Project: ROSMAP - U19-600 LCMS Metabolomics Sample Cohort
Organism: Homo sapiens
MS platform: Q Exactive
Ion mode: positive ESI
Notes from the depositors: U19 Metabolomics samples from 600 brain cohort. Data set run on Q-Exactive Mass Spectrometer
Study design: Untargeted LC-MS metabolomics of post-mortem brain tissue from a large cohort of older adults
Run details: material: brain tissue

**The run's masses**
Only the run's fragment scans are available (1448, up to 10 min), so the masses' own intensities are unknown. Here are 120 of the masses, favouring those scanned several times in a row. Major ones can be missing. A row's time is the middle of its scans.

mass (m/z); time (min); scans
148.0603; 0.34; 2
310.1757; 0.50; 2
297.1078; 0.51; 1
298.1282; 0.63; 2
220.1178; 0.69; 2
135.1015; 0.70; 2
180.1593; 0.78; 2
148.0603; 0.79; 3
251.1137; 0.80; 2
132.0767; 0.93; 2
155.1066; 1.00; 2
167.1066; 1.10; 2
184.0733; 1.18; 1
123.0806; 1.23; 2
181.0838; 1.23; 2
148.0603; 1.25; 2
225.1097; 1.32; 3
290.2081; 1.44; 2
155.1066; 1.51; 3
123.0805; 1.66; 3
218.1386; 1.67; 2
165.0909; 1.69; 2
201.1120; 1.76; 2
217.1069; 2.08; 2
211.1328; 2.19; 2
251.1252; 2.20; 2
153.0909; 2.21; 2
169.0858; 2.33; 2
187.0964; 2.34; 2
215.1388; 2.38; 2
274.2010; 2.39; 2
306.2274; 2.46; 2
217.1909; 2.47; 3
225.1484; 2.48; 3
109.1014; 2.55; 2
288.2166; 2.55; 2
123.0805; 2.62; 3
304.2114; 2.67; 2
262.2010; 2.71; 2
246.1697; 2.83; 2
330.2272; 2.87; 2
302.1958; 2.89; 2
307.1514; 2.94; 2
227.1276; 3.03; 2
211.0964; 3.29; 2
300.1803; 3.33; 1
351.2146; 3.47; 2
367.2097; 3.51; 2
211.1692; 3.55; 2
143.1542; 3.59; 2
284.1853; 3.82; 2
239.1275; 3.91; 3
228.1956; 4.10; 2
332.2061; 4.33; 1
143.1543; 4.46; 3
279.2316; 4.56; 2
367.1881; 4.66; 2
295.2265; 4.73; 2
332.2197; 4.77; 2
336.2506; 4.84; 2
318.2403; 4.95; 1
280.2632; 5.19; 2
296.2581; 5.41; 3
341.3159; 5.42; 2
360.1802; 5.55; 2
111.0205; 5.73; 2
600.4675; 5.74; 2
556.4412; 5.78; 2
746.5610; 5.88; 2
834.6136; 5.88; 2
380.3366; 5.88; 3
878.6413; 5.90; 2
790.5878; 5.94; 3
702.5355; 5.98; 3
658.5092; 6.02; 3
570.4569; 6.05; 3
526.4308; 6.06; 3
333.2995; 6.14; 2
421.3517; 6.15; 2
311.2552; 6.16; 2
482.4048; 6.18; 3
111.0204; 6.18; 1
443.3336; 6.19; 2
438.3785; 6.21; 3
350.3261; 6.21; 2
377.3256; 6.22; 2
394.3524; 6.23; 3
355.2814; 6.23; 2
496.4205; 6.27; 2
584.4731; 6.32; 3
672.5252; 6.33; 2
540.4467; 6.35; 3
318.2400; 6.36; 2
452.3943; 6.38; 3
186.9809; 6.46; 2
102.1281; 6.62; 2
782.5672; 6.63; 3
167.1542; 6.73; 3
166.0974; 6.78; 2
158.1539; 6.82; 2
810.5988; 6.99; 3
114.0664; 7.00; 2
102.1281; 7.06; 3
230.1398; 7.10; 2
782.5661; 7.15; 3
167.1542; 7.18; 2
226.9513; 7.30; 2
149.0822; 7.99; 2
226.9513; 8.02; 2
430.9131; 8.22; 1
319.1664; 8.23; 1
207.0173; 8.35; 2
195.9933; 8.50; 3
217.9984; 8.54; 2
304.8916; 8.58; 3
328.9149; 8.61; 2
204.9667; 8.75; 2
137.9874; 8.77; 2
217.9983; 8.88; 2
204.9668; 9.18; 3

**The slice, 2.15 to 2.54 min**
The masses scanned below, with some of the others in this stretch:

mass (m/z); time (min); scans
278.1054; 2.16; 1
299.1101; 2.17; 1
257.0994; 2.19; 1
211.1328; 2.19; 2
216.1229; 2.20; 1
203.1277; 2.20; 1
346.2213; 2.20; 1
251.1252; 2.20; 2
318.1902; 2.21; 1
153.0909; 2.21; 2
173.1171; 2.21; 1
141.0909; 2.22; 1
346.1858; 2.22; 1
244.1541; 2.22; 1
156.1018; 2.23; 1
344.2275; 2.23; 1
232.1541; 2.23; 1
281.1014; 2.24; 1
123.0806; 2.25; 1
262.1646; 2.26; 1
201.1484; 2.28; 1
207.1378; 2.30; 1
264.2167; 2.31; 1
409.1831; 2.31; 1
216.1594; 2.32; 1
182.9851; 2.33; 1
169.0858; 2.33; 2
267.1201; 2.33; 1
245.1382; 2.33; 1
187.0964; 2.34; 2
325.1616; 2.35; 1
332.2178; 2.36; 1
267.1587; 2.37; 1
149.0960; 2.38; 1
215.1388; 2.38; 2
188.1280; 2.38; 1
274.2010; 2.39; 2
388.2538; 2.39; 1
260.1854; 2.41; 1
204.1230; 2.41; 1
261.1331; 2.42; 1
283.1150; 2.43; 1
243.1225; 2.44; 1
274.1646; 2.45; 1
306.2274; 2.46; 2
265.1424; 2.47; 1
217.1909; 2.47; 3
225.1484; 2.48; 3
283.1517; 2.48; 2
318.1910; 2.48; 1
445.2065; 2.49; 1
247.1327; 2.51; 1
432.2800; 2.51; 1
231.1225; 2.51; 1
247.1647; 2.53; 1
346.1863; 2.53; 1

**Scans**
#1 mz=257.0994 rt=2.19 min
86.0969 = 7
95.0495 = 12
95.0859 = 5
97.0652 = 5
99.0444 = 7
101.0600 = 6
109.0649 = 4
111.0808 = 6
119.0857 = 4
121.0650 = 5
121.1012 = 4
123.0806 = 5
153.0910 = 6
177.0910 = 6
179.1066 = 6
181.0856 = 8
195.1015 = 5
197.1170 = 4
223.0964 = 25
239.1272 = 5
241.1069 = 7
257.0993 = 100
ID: Small ions: 121.0650 C8H9O+, 119.0857 C9H11+, 111.0808 C7H11O+, 101.0600 C5H9O2+, 99.0444 C5H7O2+, 97.0652 C6H9O+, 95.0859 C7H11+, 95.0495 C6H7O+, 86.0969 C5H12N+. Possible markers: 86.0969 (leucine or isoleucine immonium). Formula: undetermined. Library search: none.

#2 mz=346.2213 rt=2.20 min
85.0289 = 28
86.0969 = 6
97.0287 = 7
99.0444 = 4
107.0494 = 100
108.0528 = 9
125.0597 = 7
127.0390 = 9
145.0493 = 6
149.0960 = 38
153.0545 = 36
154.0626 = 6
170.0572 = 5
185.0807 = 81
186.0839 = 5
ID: Small ions: 149.0960 C10H13O+, 127.0390 C6H7O3+, 125.0597 C7H9O2+, 107.0494 C7H7O+, 97.0287 C5H5O2+, 86.0969 C5H12N+, 85.0289 C4H5O2+. Tentative formulas, best first: C17H32NO6+, score 0.21. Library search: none.

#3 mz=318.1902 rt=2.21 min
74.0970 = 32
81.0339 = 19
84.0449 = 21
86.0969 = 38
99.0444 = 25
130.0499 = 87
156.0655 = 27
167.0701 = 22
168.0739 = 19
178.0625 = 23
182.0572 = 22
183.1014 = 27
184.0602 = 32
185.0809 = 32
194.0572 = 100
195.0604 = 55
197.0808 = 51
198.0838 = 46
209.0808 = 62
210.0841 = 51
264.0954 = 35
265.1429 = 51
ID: Ion formula probably C15H28NO6+. A better scan would help confirm this. Some main peaks are unassigned, so the spectrum may be mixed.

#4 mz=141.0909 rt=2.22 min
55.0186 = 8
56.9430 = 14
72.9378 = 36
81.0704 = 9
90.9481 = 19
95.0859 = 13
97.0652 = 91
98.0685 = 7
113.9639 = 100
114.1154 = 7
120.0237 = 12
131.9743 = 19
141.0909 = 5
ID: Ion formula C8H13O2+; adduct and structure open. Some main peaks are unassigned, so the spectrum may be mixed.

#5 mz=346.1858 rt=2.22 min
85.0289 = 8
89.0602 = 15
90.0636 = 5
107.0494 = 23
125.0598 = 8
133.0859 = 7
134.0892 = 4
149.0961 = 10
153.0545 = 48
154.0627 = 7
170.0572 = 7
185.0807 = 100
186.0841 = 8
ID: Likely CC(O)CCc1ccc(OC2OC(CO)C(O)C(O)C2O)cc1 or a close isomer (C16H24O7, [M+NH4]+). (p = 0.75).
Assigned peaks: 185.0807 = C9H13O4+; 153.0545 = C8H9O3+; 149.0961 = C10H13O+; 133.0859 = C6H13O3+; 125.0598 = C7H9O2+; 107.0494 = C7H7O+; 89.0602 = C4H9O2+; 85.0289 = C4H5O2+

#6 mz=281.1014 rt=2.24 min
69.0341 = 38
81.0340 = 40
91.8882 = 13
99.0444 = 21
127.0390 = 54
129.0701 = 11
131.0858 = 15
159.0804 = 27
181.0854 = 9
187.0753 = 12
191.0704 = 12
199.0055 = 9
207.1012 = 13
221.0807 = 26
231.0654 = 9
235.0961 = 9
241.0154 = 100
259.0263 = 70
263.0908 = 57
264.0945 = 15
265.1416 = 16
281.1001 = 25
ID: Ion formula C14H17O6+; adduct and structure open.

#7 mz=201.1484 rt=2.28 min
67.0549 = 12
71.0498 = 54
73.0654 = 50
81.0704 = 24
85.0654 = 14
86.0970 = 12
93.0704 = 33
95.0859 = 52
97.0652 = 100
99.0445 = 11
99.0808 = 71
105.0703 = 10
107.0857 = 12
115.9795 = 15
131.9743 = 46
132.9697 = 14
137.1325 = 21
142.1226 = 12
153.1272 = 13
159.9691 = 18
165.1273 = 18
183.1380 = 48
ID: Mass differences fit H2O to 183.1380, 2 H2O to 165.1273, CH2O2 + H2O to 137.1325. Small ions: 142.1226 C8H16NO+, 137.1325 C10H17+, 99.0808 C6H11O+, 99.0445 C5H7O2+, 97.0652 C6H9O+, 95.0859 C7H11+, 85.0654 C5H9O+, 81.0704 C6H9+. Formula: undetermined. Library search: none.

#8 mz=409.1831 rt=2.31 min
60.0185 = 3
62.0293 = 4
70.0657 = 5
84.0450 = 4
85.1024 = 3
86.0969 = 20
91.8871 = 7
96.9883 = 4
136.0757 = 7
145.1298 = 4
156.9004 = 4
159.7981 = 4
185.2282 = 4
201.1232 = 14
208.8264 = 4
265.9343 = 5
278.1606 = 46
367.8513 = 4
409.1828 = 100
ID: Small ions: 136.0757 C8H10NO+, 86.0969 C5H12N+, 84.0450 C4H6NO+, 70.0657 C4H8N+. Possible markers: 136.0757 (tyrosine immonium), 86.0969 (leucine or isoleucine immonium). Formula: undetermined. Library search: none.

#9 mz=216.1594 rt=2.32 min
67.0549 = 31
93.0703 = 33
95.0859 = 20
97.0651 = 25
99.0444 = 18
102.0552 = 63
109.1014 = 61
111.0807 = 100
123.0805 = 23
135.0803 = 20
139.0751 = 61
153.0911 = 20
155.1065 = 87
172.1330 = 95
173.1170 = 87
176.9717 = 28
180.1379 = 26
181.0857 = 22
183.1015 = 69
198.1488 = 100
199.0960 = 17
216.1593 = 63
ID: Likely formula C11H21NO3 ([M+H]+, ion C11H22NO3+). (p = 0.73).
Assigned peaks: 216.1593 = precursor; 198.1488 = C11H20NO2+ loss of H2O; 180.1379 = C11H18NO+ loss of 2 H2O; 173.1170 = C9H17O3+ loss of C2H5N; 172.1330 = C9H18NO2+ loss of C2H4O; 155.1065 = C9H15O2+ loss of C2H7NO; 153.0911 = C9H13O2+; 139.0751 = C8H11O2+; 135.0803 = C9H11O+; 123.0805 = C8H11O+; 111.0807 = C7H11O+; 109.1014 = C8H13+; 102.0552 = C4H8NO2+; 99.0444 = C5H7O2+; 97.0651 = C6H9O+; 95.0859 = C7H11+; 93.0703 = C7H9+; 67.0549 = C5H7+

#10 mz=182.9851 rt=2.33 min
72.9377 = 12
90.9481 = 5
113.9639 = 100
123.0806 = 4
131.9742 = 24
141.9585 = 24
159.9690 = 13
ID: Reads as inorganic or metal-containing ion. (p = 0.80)

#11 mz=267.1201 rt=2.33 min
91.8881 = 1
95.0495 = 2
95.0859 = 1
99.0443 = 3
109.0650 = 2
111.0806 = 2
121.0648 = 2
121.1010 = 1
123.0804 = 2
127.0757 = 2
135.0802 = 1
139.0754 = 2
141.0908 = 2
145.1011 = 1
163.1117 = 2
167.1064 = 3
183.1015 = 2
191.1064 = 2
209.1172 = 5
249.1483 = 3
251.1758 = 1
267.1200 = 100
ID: Likely formula C12H20O5 ([M+Na]+, ion C12H20NaO5+). (p = 0.81).
Assigned peaks: 267.1200 = precursor; 209.1172 = C12H17O3+; 191.1064 = C12H15O2+; 183.1015 = C10H15O3+ loss of C2H5NaO2; 167.1064 = C10H15O2+; 163.1117 = C11H15O+; 145.1011 = C11H13+; 141.0908 = C8H13O2+; 139.0754 = C8H11O2+; 135.0802 = C9H11O+; 127.0757 = C7H11O2+; 123.0804 = C8H11O+; 121.1010 = C9H13+; 121.0648 = C8H9O+; 111.0806 = C7H11O+; 109.0650 = C7H9O+; 99.0443 = C5H7O2+; 95.0859 = C7H11+; 95.0495 = C6H7O+

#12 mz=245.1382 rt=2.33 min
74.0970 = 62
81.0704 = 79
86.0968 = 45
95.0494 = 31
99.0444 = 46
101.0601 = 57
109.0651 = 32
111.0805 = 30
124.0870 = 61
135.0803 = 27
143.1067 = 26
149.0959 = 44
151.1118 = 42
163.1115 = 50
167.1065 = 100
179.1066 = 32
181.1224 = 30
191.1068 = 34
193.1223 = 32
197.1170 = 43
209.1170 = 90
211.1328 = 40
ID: Appears at about the same time as scan 11, and together they fit one molecule, C12H20O5, as [M+Na]+ there and [M+H]+ here. From this scan alone: Mass differences fit 2 H2O to 209.1170, 3 H2O to 191.1068, CH2O2 + H2O to 181.1224. Small ions: 151.1118 C10H15O+, 143.1067 C8H15O2+, 124.0870 C6H10N3+, 111.0805 C7H11O+, 109.0651 C7H9O+, 101.0601 C5H9O2+, 99.0444 C5H7O2+, 95.0494 C6H7O+, 86.0968 C5H12N+, 81.0704 C6H9+, 74.0970 C4H12N+. Possible markers: 86.0968 (leucine or isoleucine immonium). Formula: undetermined. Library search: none.

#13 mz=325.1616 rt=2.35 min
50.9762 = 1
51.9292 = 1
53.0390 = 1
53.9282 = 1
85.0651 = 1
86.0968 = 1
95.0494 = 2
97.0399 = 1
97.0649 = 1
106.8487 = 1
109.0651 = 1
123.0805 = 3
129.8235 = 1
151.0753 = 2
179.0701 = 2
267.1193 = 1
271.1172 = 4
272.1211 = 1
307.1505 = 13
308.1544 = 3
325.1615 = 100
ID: Ion formula probably C15H26NaO6+. A better scan would help confirm this.

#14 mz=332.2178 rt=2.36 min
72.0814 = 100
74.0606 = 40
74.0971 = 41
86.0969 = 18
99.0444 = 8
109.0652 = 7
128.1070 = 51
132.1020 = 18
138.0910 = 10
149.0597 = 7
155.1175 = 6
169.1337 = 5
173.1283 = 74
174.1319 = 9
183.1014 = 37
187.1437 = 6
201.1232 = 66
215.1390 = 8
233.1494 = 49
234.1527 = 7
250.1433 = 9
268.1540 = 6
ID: Likely formula C15H29N3O5 ([M+H]+, ion C15H30N3O5+). (p = 0.95). Class: Polypeptides.
Assigned peaks: 268.1540 = C14H22NO4+; 250.1433 = C14H20NO3+; 233.1494 = C10H21N2O4+ loss of C5H9NO; 215.1390 = C10H19N2O3+; 201.1232 = C9H17N2O3+; 187.1437 = C9H19N2O2+; 183.1014 = C10H15O3+; 173.1283 = C8H17N2O2+; 169.1337 = C9H17N2O+; 155.1175 = C8H15N2O+; 149.0597 = C9H9O2+; 138.0910 = C8H12NO+; 132.1020 = C6H14NO2+; 128.1070 = C7H14NO+; 109.0652 = C7H9O+; 99.0444 = C5H7O2+; 86.0969 = C5H12N+; 74.0971 = C4H12N+; 74.0606 = C3H8NO+; 72.0814 = C4H10N+
Candidates for C15H29N3O5 [M+H]+, with the chance of each: Val-Thr-Leu, CC(C)CC(NC(=O)C(NC(=O)C(N)C(C)C)C(C)O)C(=O)O 0.16; Val-Thr-Ile, CCC(C)C(NC(=O)C(NC(=O)C(N)C(C)C)C(C)O)C(=O)O 0.06; not listed 0.78

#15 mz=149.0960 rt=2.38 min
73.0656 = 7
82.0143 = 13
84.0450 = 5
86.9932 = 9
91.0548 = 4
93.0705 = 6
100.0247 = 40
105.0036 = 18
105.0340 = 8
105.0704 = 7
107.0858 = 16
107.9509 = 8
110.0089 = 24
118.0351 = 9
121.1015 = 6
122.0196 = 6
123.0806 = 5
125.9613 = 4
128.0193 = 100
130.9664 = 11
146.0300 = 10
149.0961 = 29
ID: Ion formula probably C10H13O+. Some main peaks are unassigned, so the spectrum may be mixed.

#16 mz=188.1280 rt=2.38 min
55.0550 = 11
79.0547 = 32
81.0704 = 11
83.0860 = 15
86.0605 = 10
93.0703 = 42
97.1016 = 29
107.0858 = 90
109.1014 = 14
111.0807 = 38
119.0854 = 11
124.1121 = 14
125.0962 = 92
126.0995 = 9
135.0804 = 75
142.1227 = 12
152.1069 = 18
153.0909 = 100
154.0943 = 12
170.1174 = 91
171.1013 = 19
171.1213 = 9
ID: [M+H]+ of C9H17NO3; best candidate, uncertain: 9-amino-9-oxononanoic acid, NC(=O)CCCCCCCC(=O)O. (p = 0.50). Class: Fatty Acyls.
Assigned peaks: 171.1013 = C9H15O3+ loss of NH3; 170.1174 = C9H16NO2+ loss of H2O; 153.0909 = C9H13O2+ loss of H2O + NH3; 152.1069 = C9H14NO+ loss of 2 H2O; 142.1227 = C8H16NO+ loss of CH2O2; 135.0804 = C9H11O+ loss of 2 H2O + NH3; 125.0962 = C8H13O+ loss of CH5NO2; 124.1121 = C8H14N+ loss of CH2O2 + H2O; 111.0807 = C7H11O+ loss of C2H7NO2; 109.1014 = C8H13+ loss of CH5NO3; 107.0858 = C8H11+; 97.1016 = C7H13+ loss of C2H5NO3; 93.0703 = C7H9+; 86.0605 = C4H8NO+; 83.0860 = C6H11+; 81.0704 = C6H9+; 79.0547 = C6H7+; 55.0550 = C4H7+
Candidates for C9H17NO3 [M+H]+, with the chance of each: 9-amino-9-oxononanoic acid, NC(=O)CCCCCCCC(=O)O 0.50; 8-amino-7-oxononanoic acid, CC(N)C(=O)CCCCCC(=O)O 0.07; 8-amino-2-methyl-8-oxooctanoic acid, CC(CCCCCC(N)=O)C(=O)O 0.05; not listed 0.38

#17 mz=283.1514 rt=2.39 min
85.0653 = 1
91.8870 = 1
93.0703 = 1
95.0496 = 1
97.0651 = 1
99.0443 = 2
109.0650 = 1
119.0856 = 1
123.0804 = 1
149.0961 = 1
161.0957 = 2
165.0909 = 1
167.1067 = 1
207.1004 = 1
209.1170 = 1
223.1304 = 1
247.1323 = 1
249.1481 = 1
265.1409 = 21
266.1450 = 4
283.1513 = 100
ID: Likely formula C13H24O5 ([M+Na]+, ion C13H24NaO5+). (p = 0.79).
Assigned peaks: 283.1513 = precursor; 265.1409 = C13H22NaO4+ loss of H2O; 223.1304 = C11H20NaO3+ loss of C2H4O2; 209.1170 = C12H17O3+; 207.1004 = C10H16NaO3+ loss of C3H8O2; 167.1067 = C10H15O2+; 165.0909 = C10H13O2+; 161.0957 = C11H13O+; 149.0961 = C10H13O+; 123.0804 = C8H11O+; 119.0856 = C9H11+; 109.0650 = C7H9O+; 99.0443 = C5H7O2+; 97.0651 = C6H9O+; 95.0496 = C6H7O+; 93.0703 = C7H9+; 85.0653 = C5H9O+

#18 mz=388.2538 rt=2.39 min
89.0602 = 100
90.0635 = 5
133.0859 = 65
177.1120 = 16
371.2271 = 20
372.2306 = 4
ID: [M+NH4]+ of C16H34O9, probably Octaethylene glycol, OCCOCCOCCOCCOCCOCCOCCOCCO. (p = 0.90). Class: Organooxygen compounds.
Assigned peaks: 371.2271 = C16H35O9+ loss of NH3; 177.1120 = C8H17O4+ from *CCOCCOCCOCCO; 133.0859 = C6H13O3+ from *CCOCCOCCO; 89.0602 = C4H9O2+ from *CCOCCO
Candidates for C16H34O9 [M+NH4]+, with the chance of each: Octaethylene glycol, OCCOCCOCCOCCOCCOCCOCCOCCO 0.90; not listed 0.10

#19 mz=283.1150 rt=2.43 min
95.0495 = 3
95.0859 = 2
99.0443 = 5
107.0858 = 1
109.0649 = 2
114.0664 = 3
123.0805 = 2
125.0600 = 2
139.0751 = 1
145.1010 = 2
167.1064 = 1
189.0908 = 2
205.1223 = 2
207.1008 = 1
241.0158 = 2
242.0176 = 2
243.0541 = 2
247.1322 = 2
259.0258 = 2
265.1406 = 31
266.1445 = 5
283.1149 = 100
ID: Ion formula C12H20NaO6+; adduct and structure open. This ion alone may not settle the call.

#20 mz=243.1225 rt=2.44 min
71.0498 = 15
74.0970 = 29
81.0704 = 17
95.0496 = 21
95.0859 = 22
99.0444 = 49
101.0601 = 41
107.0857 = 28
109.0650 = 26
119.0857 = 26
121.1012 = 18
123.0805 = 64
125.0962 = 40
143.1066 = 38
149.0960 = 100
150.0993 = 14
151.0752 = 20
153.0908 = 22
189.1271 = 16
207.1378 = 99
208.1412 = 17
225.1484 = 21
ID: Likely formula C12H18O5 ([M+H]+, ion C12H19O5+). (p = 0.84).
Assigned peaks: 153.0908 = C9H13O2+ loss of C3H6O3; 151.0752 = C9H11O2+ loss of C3H8O3; 149.0960 = C10H13O+ loss of C2H6O4; 143.1066 = C8H15O2+; 125.0962 = C8H13O+; 123.0805 = C8H11O+; 121.1012 = C9H13+; 119.0857 = C9H11+; 109.0650 = C7H9O+; 107.0857 = C8H11+; 101.0601 = C5H9O2+; 99.0444 = C5H7O2+; 95.0859 = C7H11+; 95.0496 = C6H7O+; 81.0704 = C6H9+; 71.0498 = C4H7O+

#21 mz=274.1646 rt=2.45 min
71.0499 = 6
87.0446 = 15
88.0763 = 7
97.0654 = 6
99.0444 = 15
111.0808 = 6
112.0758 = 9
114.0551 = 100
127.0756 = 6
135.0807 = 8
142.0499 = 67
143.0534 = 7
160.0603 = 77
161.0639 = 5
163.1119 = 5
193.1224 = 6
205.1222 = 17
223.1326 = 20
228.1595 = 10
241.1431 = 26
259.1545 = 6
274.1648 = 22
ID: Likely formula C13H23NO5 ([M+H]+, ion C13H24NO5+). (p = 0.84). Class: Carboxylic acids and derivatives.
Assigned peaks: 274.1648 = precursor; 228.1595 = C12H22NO3+ loss of CH2O2; 193.1224 = C12H17O2+; 163.1119 = C11H15O+; 160.0603 = C6H10NO4+; 142.0499 = C6H8NO3+; 135.0807 = C9H11O+; 127.0756 = C7H11O2+; 114.0551 = C5H8NO2+; 112.0758 = C6H10NO+; 111.0808 = C7H11O+; 99.0444 = C5H7O2+; 97.0654 = C6H9O+; 88.0763 = C4H10NO+; 87.0446 = C4H7O2+; 71.0499 = C4H7O+

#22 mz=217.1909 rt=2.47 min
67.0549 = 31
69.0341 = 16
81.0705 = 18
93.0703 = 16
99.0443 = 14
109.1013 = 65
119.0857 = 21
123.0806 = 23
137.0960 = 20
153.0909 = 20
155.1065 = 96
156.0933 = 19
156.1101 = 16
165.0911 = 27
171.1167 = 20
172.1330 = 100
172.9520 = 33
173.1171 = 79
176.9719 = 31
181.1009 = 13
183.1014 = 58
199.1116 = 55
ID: Ion formula probably C11H25N2O2+. Some main peaks are unassigned, so the spectrum may be mixed.

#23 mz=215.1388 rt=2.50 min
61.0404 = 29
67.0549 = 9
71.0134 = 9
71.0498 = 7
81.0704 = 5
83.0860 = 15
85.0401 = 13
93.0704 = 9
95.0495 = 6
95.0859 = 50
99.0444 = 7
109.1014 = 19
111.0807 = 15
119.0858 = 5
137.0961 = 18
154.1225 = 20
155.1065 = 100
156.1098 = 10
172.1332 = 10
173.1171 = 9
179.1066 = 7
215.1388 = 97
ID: [M+H]+ of C10H18N2O3; best candidate, uncertain: Dethiobiotin, CC1NC(=O)NC1CCCCCC(=O)O. (p = 0.58).
Assigned peaks: 215.1388 = precursor; 173.1171 = C9H17O3+ loss of CH2N2; 172.1332 = C9H18NO2+ loss of HNCO; 155.1065 = C9H15O2+ loss of CH4N2O; 154.1225 = C9H16NO+ loss of CH3NO2; 137.0961 = C9H13O+ loss of CH6N2O2; 119.0858 = C9H11+; 111.0807 = C7H11O+; 109.1014 = C8H13+; 99.0444 = C5H7O2+; 95.0859 = C7H11+; 95.0495 = C6H7O+; 93.0704 = C7H9+; 85.0401 = C3H5N2O+; 83.0860 = C6H11+; 81.0704 = C6H9+; 71.0498 = C4H7O+; 71.0134 = C3H3O2+; 67.0549 = C5H7+
Candidates for C10H18N2O3 [M+H]+, with the chance of each: Dethiobiotin, CC1NC(=O)NC1CCCCCC(=O)O 0.58; not listed 0.42

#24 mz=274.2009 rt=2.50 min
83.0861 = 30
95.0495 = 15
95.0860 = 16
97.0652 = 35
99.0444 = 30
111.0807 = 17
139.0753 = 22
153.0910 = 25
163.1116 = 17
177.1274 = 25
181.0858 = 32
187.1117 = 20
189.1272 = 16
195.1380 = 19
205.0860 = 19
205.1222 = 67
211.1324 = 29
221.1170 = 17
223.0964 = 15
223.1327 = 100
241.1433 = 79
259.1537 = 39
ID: Ion formula probably C14H28NO4+. This ion alone may not settle the call. Some main peaks are unassigned, so the spectrum may be mixed.

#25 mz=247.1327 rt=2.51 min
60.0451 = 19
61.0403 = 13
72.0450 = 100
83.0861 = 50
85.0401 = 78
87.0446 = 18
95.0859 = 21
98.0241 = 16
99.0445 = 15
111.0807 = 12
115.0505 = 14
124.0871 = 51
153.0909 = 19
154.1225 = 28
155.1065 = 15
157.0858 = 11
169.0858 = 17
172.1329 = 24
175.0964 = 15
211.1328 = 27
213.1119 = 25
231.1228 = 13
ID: Ion formula probably C15H19O3+. A better scan would help confirm this.

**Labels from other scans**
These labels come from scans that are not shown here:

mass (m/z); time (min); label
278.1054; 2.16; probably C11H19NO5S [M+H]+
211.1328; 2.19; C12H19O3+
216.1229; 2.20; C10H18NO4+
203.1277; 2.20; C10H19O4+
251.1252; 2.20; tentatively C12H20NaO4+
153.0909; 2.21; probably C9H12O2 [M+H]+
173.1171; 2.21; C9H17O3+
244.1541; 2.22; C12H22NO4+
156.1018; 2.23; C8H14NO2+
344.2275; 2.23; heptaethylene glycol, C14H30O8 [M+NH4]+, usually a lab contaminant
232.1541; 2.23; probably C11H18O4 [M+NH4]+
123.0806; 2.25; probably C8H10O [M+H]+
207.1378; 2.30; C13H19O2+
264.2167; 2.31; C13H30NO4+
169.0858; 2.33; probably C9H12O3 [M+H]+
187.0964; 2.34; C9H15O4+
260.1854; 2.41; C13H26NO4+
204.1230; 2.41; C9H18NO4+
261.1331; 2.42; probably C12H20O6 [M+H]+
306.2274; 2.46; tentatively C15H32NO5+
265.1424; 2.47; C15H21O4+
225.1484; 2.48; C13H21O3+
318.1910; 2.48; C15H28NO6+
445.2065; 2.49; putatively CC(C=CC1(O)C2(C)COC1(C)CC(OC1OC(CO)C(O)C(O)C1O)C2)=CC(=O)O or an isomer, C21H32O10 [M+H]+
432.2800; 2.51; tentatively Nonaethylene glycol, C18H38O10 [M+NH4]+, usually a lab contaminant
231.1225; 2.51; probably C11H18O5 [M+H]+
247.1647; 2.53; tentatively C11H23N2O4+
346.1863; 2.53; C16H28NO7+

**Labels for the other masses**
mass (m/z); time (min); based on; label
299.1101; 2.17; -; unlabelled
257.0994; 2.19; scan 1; unlabelled
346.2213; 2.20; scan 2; unlabelled
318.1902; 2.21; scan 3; tentatively C15H28NO6+ (the spectrum may be mixed)
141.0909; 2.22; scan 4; probably C8H13O2+ (the spectrum may be mixed)
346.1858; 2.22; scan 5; likely CC(O)CCc1ccc(OC2OC(CO)C(O)C(O)C2O)cc1 or an isomer, C16H24O7 [M+NH4]+
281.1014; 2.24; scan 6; probably C14H17O6+
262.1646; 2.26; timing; probably [M+NH4]+ of the molecule that gives 267.1201 (C12H20O5)
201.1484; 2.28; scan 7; unlabelled
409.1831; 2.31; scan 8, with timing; probably [M+K]+ of the molecule that gives 388.2538 (likely Octaethylene glycol), usually a lab contaminant
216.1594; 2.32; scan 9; probably C11H21NO3 [M+H]+
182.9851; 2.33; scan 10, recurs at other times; probably an inorganic or metal-containing ion (perhaps background, or a peak's tail)
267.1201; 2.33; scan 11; probably C12H20O5 [M+Na]+
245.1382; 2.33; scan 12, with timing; probably [M+H]+ of the molecule that gives 267.1201 (C12H20O5)
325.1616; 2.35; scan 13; tentatively C15H26NaO6+
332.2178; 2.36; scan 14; probably C15H29N3O5 [M+H]+
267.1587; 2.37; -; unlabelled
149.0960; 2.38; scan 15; tentatively C10H13O+ (the spectrum may be mixed)
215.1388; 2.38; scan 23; tentatively Dethiobiotin, C10H18N2O3 [M+H]+
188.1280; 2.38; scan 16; tentatively 9-amino-9-oxononanoic acid, C9H17NO3 [M+H]+
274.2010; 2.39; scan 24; tentatively C14H28NO4+ (the spectrum may be mixed)
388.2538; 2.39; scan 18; likely Octaethylene glycol, C16H34O9 [M+NH4]+, usually a lab contaminant
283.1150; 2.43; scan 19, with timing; probably [M+Na]+ of the molecule that gives 261.1331 (C12H20O6)
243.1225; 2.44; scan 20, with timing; probably [M+H-H2O]+ of the molecule that gives 261.1331 (C12H20O6)
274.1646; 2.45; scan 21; probably C13H23NO5 [M+H]+
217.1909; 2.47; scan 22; tentatively C11H25N2O2+ (the spectrum may be mixed)
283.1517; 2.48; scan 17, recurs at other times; probably C13H24O5 [M+Na]+ (perhaps background, or a peak's tail)
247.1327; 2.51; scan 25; tentatively C15H19O3+

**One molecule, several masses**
- At 2.33 min, 3 masses probably come from one molecule, C12H20O5: 267.1201 [M+Na]+, 245.1382 [M+H]+ and 262.1646 [M+NH4]+.
- At 2.39 min, 2 masses probably come from one molecule, likely Octaethylene glycol (C16H34O9), usually a lab contaminant: 388.2538 [M+NH4]+ and 409.1831 [M+K]+.
- At 2.42 min, 3 masses probably come from one molecule, C12H20O6: 261.1331 [M+H]+, 283.1150 [M+Na]+ and 243.1225 [M+H-H2O]+.